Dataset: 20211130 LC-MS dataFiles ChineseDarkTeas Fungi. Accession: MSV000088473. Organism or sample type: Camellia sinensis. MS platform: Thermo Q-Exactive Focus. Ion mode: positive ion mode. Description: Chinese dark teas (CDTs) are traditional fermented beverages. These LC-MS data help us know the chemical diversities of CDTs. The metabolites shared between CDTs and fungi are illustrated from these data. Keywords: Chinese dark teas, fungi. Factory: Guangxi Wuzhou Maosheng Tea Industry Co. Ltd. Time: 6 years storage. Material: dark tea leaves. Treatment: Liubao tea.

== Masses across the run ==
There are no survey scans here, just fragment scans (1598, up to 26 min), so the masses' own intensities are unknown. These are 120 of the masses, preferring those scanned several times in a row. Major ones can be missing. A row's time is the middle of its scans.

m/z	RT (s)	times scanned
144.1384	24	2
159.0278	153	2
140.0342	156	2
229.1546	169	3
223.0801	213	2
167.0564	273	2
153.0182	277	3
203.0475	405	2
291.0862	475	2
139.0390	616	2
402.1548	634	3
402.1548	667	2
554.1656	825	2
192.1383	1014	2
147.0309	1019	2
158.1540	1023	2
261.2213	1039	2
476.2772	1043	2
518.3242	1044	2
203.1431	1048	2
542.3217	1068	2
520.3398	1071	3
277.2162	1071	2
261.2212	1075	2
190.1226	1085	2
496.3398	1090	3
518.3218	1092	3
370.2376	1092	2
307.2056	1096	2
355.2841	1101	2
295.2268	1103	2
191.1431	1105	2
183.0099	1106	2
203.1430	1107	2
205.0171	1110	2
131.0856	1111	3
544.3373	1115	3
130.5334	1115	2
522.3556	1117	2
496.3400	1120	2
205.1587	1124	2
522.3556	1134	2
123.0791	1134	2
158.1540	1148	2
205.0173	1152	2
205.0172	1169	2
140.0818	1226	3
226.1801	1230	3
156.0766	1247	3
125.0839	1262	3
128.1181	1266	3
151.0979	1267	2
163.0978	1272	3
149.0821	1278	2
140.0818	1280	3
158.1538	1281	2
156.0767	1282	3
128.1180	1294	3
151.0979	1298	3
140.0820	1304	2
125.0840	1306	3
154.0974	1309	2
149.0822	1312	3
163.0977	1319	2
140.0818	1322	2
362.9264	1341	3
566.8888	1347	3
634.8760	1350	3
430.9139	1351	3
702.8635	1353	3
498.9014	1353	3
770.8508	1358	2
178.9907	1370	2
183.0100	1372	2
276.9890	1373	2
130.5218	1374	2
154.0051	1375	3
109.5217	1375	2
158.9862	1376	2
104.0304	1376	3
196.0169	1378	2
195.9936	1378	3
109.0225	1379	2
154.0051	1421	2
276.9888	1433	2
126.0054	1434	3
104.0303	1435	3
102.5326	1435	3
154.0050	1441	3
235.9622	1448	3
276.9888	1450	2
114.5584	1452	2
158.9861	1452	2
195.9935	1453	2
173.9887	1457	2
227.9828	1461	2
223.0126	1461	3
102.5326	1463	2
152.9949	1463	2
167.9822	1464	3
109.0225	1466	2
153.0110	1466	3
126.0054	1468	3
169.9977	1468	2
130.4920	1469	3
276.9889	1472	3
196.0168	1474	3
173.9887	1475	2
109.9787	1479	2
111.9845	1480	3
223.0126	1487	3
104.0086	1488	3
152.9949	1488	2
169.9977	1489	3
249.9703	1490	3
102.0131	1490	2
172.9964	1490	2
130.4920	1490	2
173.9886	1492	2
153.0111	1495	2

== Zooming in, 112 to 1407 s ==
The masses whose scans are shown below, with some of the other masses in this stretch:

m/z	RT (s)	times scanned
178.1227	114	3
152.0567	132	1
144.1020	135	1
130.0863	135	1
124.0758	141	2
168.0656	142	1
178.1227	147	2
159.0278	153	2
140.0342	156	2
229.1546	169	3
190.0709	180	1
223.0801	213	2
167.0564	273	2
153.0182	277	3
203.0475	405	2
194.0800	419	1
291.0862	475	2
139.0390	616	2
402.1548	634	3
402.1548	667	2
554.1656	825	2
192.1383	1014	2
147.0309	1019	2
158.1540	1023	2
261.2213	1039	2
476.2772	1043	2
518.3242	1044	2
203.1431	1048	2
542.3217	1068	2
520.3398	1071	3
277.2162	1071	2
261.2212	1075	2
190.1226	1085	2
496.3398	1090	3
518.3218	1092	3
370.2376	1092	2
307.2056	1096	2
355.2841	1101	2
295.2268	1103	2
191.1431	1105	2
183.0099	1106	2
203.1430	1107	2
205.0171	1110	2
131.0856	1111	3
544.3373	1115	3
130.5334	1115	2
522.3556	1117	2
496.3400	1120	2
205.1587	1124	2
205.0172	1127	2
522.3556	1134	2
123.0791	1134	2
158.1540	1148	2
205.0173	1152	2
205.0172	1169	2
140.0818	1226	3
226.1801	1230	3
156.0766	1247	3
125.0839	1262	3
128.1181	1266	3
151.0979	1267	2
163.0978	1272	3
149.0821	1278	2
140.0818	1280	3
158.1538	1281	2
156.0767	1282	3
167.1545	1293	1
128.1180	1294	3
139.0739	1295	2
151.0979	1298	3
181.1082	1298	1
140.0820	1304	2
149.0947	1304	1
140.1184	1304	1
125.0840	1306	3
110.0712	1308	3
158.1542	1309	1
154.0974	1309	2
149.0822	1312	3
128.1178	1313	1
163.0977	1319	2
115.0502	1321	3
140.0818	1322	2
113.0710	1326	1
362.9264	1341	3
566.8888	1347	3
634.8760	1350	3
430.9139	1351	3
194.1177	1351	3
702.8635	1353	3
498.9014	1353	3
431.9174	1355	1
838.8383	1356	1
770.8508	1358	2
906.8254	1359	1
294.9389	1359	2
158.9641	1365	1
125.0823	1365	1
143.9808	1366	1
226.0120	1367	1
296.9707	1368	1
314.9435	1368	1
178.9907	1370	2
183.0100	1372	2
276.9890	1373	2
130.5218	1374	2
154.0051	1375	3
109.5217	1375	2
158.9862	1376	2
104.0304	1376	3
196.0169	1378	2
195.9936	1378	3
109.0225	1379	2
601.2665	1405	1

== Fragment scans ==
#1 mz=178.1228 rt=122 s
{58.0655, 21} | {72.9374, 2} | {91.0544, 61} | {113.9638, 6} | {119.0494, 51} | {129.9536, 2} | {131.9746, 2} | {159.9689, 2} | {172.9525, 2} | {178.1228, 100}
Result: Ion formula C11H16NO+; adduct and structure open.
Fragment ions:
58.0655: C3H8N+
91.0544: C7H7+ loss of C4H9NO
119.0494: C8H7O+ loss of C3H9N
178.1228: C11H16NO+ (precursor)
Candidates for C11H16NO [M]+, with the chance of each:
(3-formylphenyl)methyl-trimethylazanium, C[N+](C)(C)Cc1cccc(C=O)c1, p=34%
(2-formylphenyl)methyl-trimethylazanium, C[N+](C)(C)Cc1ccccc1C=O, p=27%
trimethyl(phenacyl)azanium, C[N+](C)(C)CC(=O)c1ccccc1, p=16%
(4-formylphenyl)methyl-trimethylazanium, C[N+](C)(C)Cc1ccc(C=O)cc1, p=4%
none of these, p=19%

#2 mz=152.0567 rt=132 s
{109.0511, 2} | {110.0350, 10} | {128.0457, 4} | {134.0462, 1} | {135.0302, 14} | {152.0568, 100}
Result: Neutral formula C5H5N5O ([M+H]+); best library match guanine, SMILES Nc1nc(=O)c2[nH]cnc2[nH]1. Compound class: Organoheterocyclic compounds / Imidazopyrimidines.
Fragment ions:
109.0511: C4H5N4+ loss of HNCO
110.0350: C4H4N3O+ loss of CH2N2
134.0462: C5H4N5+ loss of H2O
135.0302: C5H3N4O+ loss of NH3
152.0568: C5H6N5O+ (precursor)

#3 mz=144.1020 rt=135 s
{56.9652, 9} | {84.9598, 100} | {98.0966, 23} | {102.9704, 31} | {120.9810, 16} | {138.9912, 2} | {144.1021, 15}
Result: Ion formula C7H14NO2+; adduct and structure open. Much of the strong signal is not assigned to this ion.

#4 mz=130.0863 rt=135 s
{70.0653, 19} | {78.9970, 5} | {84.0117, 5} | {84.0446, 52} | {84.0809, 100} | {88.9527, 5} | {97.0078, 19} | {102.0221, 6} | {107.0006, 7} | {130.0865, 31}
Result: Likely formula C6H11NO2 ([M+H]+, ion C6H12NO2+). Class: Carboxylic acids and derivatives.
Fragment ions:
70.0653: C4H8N+ loss of C2H4O2
84.0446: C4H6NO+ loss of C2H6O
84.0809: C5H10N+ loss of CH2O2
130.0865: C6H12NO2+ (precursor)
Candidates for C6H11NO2 [M+H]+, with the chance of each:
Pipecolic acid, O=C(O)C1CCCCN1, p=29%
none of these, p=71%

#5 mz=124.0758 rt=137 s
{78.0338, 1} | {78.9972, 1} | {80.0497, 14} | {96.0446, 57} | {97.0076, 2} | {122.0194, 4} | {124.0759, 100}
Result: Ion formula C7H10NO+; adduct and structure open.
Fragment ions:
80.0497: C5H6N+ loss of C2H4O
96.0446: C5H6NO+ loss of C2H4
124.0759: C7H10NO+ (precursor)
Candidates for C7H10NO [M]+, with the chance of each:
1-ethylpyridin-1-ium-3-ol, CC[n+]1cccc(O)c1, p=23%
none of these, p=77%

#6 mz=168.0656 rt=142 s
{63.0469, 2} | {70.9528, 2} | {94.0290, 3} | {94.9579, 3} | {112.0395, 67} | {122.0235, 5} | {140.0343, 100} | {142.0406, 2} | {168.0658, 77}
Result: Likely formula C8H9NO3 ([M+H]+, ion C8H10NO3+). Class: Pyridines and derivatives.
Fragment ions:
112.0395: C5H6NO2+ loss of C3H4O
122.0235: C6H4NO2+ loss of C2H6O
140.0343: C6H6NO3+ loss of C2H4
168.0658: C8H10NO3+ (precursor)

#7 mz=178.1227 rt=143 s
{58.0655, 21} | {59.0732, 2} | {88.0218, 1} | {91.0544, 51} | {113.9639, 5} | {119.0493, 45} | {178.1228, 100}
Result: Ion formula C11H16NO+; adduct and structure open.
Fragment ions:
58.0655: C3H8N+
91.0544: C7H7+ loss of C4H9NO
119.0493: C8H7O+ loss of C3H9N
178.1228: C11H16NO+ (precursor)
Candidates for C11H16NO [M]+, with the chance of each:
(3-formylphenyl)methyl-trimethylazanium, C[N+](C)(C)Cc1cccc(C=O)c1, p=34%
(2-formylphenyl)methyl-trimethylazanium, C[N+](C)(C)Cc1ccccc1C=O, p=27%
trimethyl(phenacyl)azanium, C[N+](C)(C)CC(=O)c1ccccc1, p=16%
(4-formylphenyl)methyl-trimethylazanium, C[N+](C)(C)Cc1ccc(C=O)cc1, p=4%
none of these, p=19%

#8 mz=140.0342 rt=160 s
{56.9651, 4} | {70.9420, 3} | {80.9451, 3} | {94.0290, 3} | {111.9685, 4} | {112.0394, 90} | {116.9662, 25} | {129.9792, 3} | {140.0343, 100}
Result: Likely formula C6H5NO3 ([M+H]+, ion C6H6NO3+).
Fragment ions:
112.0394: C5H6NO2+ loss of CO
140.0343: C6H6NO3+ (precursor)
Candidates for C6H5NO3 [M+H]+, with the chance of each:
6-oxo-1H-pyridine-2-carboxylic acid, O=C(O)c1cccc(=O)[nH]1, p=6%
5-Hydroxypicolinic acid, O=C(O)c1ccc(O)cn1, p=4%
none of these, p=90%

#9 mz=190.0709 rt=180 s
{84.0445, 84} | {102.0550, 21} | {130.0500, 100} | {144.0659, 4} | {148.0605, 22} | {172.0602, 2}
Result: C7H11NO5, seen as [M+H]+. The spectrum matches N-acetyl-dl-glutamic acid, CC(=O)NC(CCC(=O)O)C(=O)O (MSI level 2). (Carboxylic acids and derivatives).
Fragment ions:
84.0445: C4H6NO+
102.0550: C4H8NO2+ loss of C3H4O3
130.0500: C5H8NO3+ loss of C2H4O2
144.0659: C6H10NO3+ loss of CH2O2
148.0605: C5H10NO4+ loss of C2H2O
172.0602: C7H10NO4+ loss of H2O

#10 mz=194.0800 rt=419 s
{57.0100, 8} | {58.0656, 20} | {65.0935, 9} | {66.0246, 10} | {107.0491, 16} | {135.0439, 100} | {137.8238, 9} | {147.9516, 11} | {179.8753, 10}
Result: Low-mass fragments fit 107.0491 C7H7O+, 58.0656 C3H8N+.

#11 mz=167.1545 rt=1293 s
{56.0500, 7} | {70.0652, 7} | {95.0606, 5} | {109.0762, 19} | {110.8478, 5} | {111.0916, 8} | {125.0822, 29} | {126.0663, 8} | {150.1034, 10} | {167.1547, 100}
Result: Best ion formula, uncertain: C10H19N2+.

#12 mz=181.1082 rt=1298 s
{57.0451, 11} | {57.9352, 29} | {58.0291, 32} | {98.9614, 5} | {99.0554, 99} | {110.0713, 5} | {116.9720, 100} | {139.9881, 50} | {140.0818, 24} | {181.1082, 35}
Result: Ion formula C8H13N4O+; adduct and structure open. This ion alone may not settle the call.

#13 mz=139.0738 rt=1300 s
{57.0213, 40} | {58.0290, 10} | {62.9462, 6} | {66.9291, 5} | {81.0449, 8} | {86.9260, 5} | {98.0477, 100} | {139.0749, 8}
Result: Low-mass fragments fit 81.0449 C4H5N2+.

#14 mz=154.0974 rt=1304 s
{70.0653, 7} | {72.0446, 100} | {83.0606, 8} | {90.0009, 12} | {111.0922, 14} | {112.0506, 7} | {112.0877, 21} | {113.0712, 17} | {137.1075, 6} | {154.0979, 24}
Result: Likely formula C7H11N3O ([M+H]+, ion C7H12N3O+).
Fragment ions:
70.0653: C4H8N+ loss of C3H4N2O
72.0446: C3H6NO+ loss of C4H6N2
83.0606: C4H7N2+ loss of C3H5NO
111.0922: C6H11N2+ loss of HNCO
112.0506: C4H6N3O+ loss of C3H6
112.0877: C5H10N3+ loss of C2H2O
113.0712: C5H9N2O+ loss of C2H3N
154.0979: C7H12N3O+ (precursor)

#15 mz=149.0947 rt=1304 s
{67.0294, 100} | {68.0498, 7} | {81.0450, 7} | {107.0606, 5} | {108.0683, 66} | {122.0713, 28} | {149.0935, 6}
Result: Low-mass fragments fit 122.0713 C6H8N3+, 107.0606 C6H7N2+, 81.0450 C4H5N2+.

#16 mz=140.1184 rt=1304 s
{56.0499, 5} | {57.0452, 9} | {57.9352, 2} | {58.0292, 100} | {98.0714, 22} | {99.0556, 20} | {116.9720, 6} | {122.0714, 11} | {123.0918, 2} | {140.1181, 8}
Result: Best ion formula, uncertain: C7H14N3+. The call may need more than this one scan. Much of the strong signal is not assigned to this ion.

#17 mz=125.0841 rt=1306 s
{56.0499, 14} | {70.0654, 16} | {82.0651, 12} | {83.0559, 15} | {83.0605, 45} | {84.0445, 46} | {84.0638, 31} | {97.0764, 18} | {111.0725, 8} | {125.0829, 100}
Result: Low-mass fragments fit 97.0764 C5H9N2+, 84.0445 C4H6NO+, 83.0605 C4H7N2+, 82.0651 C5H8N+, 70.0654 C4H8N+, 56.0499 C3H6N+.

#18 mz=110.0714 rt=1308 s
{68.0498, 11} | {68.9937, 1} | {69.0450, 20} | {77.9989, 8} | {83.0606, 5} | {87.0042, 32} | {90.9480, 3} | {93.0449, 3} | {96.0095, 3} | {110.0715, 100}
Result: Best ion formula, uncertain: C5H8N3+.

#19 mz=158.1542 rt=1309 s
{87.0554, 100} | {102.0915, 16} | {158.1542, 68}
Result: Best ion formula, uncertain: C9H20NO+. A better scan would help confirm this. Much of the strong signal is not assigned to this ion.

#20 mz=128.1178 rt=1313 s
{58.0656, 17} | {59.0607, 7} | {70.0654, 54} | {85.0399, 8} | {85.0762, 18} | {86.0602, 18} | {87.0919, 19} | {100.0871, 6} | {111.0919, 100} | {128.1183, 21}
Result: Likely formula C6H13N3 ([M+H]+, ion C6H14N3+).
Fragment ions:
58.0656: C3H8N+ loss of C3H6N2
59.0607: C2H7N2+ loss of C4H7N
70.0654: C4H8N+ loss of C2H6N2
85.0762: C4H9N2+ loss of C2H5N
87.0919: C4H11N2+ loss of C2H3N
100.0871: C4H10N3+ loss of C2H4
111.0919: C6H11N2+ loss of NH3
128.1183: C6H14N3+ (precursor)
Candidates for C6H13N3 [M+H]+, with the chance of each:
2-(2-methyl-4,5-dihydroimidazol-1-yl)ethanamine, CC1=NCCN1CCN, p=23%
(2-methyl-1,4,5,6-tetrahydropyrimidin-6-yl)methanamine, CC1=NCCC(CN)N1, p=6%
2,6-dimethyl-1,4,5,6-tetrahydropyrimidin-4-amine, CC1=NC(N)CC(C)N1, p=4%
none of these, p=67%

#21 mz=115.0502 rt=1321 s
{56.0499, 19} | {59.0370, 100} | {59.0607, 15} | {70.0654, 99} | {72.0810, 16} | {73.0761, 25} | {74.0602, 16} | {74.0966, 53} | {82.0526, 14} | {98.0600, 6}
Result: Best ion formula, uncertain: C4H7N2O2+.

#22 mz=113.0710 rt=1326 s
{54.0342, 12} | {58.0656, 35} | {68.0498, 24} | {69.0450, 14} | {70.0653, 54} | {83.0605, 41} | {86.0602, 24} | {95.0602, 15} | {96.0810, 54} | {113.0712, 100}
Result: Likely formula C5H8N2O ([M+H]+, ion C5H9N2O+).
Fragment ions:
54.0342: C3H4N+ loss of C2H5NO
58.0656: C3H8N+ loss of C2HNO
68.0498: C4H6N+ loss of CH3NO
69.0450: C3H5N2+ loss of C2H4O
70.0653: C4H8N+ loss of HNCO
83.0605: C4H7N2+ loss of CH2O
86.0602: C4H8NO+ loss of HCN
95.0602: C5H7N2+ loss of H2O
113.0712: C5H9N2O+ (precursor)

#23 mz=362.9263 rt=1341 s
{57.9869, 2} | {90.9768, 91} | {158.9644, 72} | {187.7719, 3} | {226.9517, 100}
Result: Reads as salt cluster ion.

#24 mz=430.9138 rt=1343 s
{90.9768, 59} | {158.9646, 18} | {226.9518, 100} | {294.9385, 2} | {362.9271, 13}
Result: Reads as salt cluster ion.

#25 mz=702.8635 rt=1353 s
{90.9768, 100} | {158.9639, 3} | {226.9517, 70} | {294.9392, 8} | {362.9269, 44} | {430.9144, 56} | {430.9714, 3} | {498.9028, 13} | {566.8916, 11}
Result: Reads as salt cluster ion.

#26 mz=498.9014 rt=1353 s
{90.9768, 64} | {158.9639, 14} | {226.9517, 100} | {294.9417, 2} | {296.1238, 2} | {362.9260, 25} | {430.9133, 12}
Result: Reads as salt cluster ion.

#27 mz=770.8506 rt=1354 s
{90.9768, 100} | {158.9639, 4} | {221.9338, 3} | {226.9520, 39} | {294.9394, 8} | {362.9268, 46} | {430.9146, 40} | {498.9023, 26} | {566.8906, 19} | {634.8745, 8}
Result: Reads as salt cluster ion.

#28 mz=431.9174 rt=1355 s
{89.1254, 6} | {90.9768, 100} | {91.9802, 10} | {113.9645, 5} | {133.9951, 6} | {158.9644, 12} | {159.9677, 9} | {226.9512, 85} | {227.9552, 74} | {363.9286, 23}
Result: Reads as inorganic or metal-containing ion.

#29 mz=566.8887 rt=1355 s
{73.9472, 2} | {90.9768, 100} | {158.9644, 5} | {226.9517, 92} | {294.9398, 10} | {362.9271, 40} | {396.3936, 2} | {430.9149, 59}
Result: Reads as salt cluster ion.

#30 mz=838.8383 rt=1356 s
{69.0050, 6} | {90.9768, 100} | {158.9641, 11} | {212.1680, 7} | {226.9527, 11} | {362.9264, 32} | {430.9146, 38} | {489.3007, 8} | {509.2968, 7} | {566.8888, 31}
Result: Reads as salt cluster ion.

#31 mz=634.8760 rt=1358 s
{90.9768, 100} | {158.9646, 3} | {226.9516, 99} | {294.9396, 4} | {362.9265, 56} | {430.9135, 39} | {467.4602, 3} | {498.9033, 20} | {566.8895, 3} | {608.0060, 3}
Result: Reads as salt cluster ion.

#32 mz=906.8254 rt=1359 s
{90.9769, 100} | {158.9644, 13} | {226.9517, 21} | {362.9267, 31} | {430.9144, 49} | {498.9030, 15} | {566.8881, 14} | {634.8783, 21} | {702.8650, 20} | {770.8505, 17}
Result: Reads as salt cluster ion.

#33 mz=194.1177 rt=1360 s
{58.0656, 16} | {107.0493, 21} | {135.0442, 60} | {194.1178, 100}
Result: [M]+ of C11H16NO2; a weak lead is (4-carboxyphenyl)methyl-trimethylazanium, C[N+](C)(C)Cc1ccc(C(=O)O)cc1 or something close to it.
Fragment ions:
58.0656: C3H8N+
107.0493: C7H7O+ loss of C4H9NO
135.0442: C8H7O2+ loss of C3H9N
194.1178: C11H16NO2+ (precursor)
Candidates for C11H16NO2 [M]+, with the chance of each:
(4-carboxyphenyl)methyl-trimethylazanium, C[N+](C)(C)Cc1ccc(C(=O)O)cc1, p=35%
(3-carboxyphenyl)methyl-trimethylazanium, C[N+](C)(C)Cc1cccc(C(=O)O)c1, p=6%
none of these, p=59%

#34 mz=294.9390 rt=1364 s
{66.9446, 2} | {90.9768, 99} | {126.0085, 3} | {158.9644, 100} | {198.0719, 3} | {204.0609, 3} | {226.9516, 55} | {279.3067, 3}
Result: Reads as salt cluster ion.

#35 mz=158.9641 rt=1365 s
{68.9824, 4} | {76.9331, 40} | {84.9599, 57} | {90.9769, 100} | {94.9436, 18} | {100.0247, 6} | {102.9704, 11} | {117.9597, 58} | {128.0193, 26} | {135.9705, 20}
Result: Reads as salt cluster ion. A better scan would help confirm this.

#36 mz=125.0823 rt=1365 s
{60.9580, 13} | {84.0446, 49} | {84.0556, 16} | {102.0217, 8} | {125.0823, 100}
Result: Best ion formula, uncertain: C5H9N4+.

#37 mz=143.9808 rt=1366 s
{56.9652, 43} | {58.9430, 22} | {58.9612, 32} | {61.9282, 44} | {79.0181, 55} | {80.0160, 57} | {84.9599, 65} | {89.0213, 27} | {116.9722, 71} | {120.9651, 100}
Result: Reads as inorganic or metal-containing ion.

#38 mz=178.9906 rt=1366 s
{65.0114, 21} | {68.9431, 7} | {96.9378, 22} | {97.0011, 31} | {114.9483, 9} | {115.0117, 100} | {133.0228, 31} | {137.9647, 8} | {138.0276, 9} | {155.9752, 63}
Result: Reads as inorganic or metal-containing ion. A better scan would help confirm this.

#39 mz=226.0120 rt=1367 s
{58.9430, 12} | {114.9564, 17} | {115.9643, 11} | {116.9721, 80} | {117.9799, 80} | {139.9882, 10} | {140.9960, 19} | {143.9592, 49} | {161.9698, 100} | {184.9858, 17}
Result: Reads as inorganic or metal-containing ion.

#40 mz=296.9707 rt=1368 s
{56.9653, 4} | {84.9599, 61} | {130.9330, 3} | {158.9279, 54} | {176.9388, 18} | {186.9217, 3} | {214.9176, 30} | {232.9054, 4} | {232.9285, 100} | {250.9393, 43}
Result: Reads as inorganic or metal-containing ion.

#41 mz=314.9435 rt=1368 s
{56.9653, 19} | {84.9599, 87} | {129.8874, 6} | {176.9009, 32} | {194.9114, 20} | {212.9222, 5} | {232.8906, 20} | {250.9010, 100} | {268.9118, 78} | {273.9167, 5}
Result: Reads as inorganic or metal-containing ion.

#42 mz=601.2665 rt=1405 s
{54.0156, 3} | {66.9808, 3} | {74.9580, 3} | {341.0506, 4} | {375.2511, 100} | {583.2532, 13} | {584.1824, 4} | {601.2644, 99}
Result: Likely the lipid SQMG 18:3 (C27H46O11S, [M+Na]+).
Fragment ions:
375.2511: C21H36NaO4+
601.2644: C27H46NaO11S+ (precursor)

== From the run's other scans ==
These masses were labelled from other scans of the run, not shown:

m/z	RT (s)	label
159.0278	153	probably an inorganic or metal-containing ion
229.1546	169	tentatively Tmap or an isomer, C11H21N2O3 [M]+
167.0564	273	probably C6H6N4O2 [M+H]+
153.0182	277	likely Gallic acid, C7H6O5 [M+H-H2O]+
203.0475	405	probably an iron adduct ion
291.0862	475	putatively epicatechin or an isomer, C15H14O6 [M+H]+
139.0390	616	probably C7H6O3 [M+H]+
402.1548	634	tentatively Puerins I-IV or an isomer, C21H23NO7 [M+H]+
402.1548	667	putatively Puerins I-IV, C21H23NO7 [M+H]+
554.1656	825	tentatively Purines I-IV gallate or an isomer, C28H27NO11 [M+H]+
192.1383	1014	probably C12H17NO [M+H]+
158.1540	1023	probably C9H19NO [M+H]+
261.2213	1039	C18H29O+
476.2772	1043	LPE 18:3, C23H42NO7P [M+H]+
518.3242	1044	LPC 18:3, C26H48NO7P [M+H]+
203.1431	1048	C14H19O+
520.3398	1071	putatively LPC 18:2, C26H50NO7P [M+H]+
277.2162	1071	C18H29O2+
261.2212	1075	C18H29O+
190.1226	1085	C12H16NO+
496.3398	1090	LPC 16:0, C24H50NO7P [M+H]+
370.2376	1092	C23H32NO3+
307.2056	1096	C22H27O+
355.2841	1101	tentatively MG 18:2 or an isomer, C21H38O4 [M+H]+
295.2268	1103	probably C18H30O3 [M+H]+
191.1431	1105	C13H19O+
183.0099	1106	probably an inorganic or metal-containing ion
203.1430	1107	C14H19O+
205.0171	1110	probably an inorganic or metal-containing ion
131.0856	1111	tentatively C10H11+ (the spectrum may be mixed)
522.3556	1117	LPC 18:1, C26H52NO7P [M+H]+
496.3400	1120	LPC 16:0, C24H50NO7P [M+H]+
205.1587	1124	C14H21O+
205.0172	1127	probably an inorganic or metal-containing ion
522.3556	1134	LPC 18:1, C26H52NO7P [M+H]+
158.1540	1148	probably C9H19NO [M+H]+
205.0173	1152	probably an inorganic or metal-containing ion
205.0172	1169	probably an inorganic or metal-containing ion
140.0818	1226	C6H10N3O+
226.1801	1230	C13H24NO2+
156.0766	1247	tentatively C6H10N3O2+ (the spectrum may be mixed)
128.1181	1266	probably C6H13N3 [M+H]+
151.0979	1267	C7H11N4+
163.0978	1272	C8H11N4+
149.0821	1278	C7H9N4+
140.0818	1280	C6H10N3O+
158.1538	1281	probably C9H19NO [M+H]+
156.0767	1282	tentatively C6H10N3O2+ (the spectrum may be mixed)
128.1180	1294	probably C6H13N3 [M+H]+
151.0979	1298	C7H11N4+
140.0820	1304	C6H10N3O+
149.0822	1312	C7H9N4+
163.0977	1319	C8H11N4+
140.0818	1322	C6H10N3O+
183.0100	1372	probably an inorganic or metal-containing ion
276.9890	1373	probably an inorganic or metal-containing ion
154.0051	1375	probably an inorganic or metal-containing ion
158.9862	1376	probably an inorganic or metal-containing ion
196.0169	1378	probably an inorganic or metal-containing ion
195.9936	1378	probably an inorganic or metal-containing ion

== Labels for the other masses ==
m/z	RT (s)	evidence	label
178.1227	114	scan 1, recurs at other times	C11H16NO+ (perhaps background, or a peak's tail)
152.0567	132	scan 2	putatively guanine, C5H5N5O [M+H]+
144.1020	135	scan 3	probably C7H14NO2+ (the spectrum may be mixed)
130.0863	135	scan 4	probably C6H11NO2 [M+H]+
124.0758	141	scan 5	C7H10NO+
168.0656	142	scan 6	probably C8H9NO3 [M+H]+
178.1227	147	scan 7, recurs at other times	C11H16NO+ (perhaps background, or a peak's tail)
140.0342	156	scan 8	probably C6H5NO3 [M+H]+
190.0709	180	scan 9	putatively N-acetyl-dl-glutamic acid, C7H11NO5 [M+H]+
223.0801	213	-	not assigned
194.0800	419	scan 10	not assigned
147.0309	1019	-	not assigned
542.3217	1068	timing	probably [M+Na]+ of the molecule that gives 520.3398 (putatively LPC 18:2)
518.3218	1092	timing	probably [M+Na]+ of the molecule that gives 496.3398 (LPC 16:0)
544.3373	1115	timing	probably [M+Na]+ of the molecule that gives 522.3556 (LPC 18:1)
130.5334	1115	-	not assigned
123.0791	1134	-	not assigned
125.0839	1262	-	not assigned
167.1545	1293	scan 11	tentatively C10H19N2+
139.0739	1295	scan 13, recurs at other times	not assigned (perhaps background, or a peak's tail)
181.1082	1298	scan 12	probably C8H13N4O+
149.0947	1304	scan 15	not assigned
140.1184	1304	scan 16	tentatively C7H14N3+ (the spectrum may be mixed)
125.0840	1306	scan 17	not assigned
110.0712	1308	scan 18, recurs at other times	tentatively C5H8N3+ (perhaps background, or a peak's tail)
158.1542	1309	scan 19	tentatively C9H20NO+ (the spectrum may be mixed)
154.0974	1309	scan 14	probably C7H11N3O [M+H]+
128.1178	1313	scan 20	probably C6H13N3 [M+H]+
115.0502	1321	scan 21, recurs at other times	tentatively C4H7N2O2+ (perhaps background, or a peak's tail)
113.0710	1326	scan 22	probably C5H8N2O [M+H]+
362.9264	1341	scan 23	probably a salt cluster ion
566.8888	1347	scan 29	probably a salt cluster ion
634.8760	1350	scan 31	probably a salt cluster ion
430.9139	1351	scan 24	probably a salt cluster ion
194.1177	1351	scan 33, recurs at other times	tentatively (4-carboxyphenyl)methyl-trimethylazanium or an isomer, C11H16NO2 [M]+, usually a lab contaminant (perhaps background, or a peak's tail)
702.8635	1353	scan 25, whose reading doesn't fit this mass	not assigned
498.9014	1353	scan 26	probably a salt cluster ion
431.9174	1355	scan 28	probably an inorganic or metal-containing ion
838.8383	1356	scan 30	probably a salt cluster ion
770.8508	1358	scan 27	probably a salt cluster ion
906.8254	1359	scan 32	probably a salt cluster ion
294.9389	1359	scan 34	probably a salt cluster ion
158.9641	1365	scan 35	probably a salt cluster ion
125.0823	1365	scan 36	tentatively C5H9N4+
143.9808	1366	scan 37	probably an inorganic or metal-containing ion
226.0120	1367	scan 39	probably an inorganic or metal-containing ion
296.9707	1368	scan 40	probably an inorganic or metal-containing ion
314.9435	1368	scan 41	probably an inorganic or metal-containing ion
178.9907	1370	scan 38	probably an inorganic or metal-containing ion
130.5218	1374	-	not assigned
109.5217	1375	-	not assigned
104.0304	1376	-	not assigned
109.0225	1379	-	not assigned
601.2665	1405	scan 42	likely SQMG 18:3, C27H46O11S [M+Na]+

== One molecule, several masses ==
- At 1071 s, 2 masses probably come from one molecule, putatively LPC 18:2 (C26H50NO7P): 520.3398 [M+H]+ and 542.3217 [M+Na]+.
- At 1090 s, 2 masses probably come from one molecule, LPC 16:0 (C24H50NO7P): 496.3398 [M+H]+ and 518.3218 [M+Na]+.
- At 1117 s, 2 masses probably come from one molecule, LPC 18:1 (C26H52NO7P): 522.3556 [M+H]+ and 544.3373 [M+Na]+.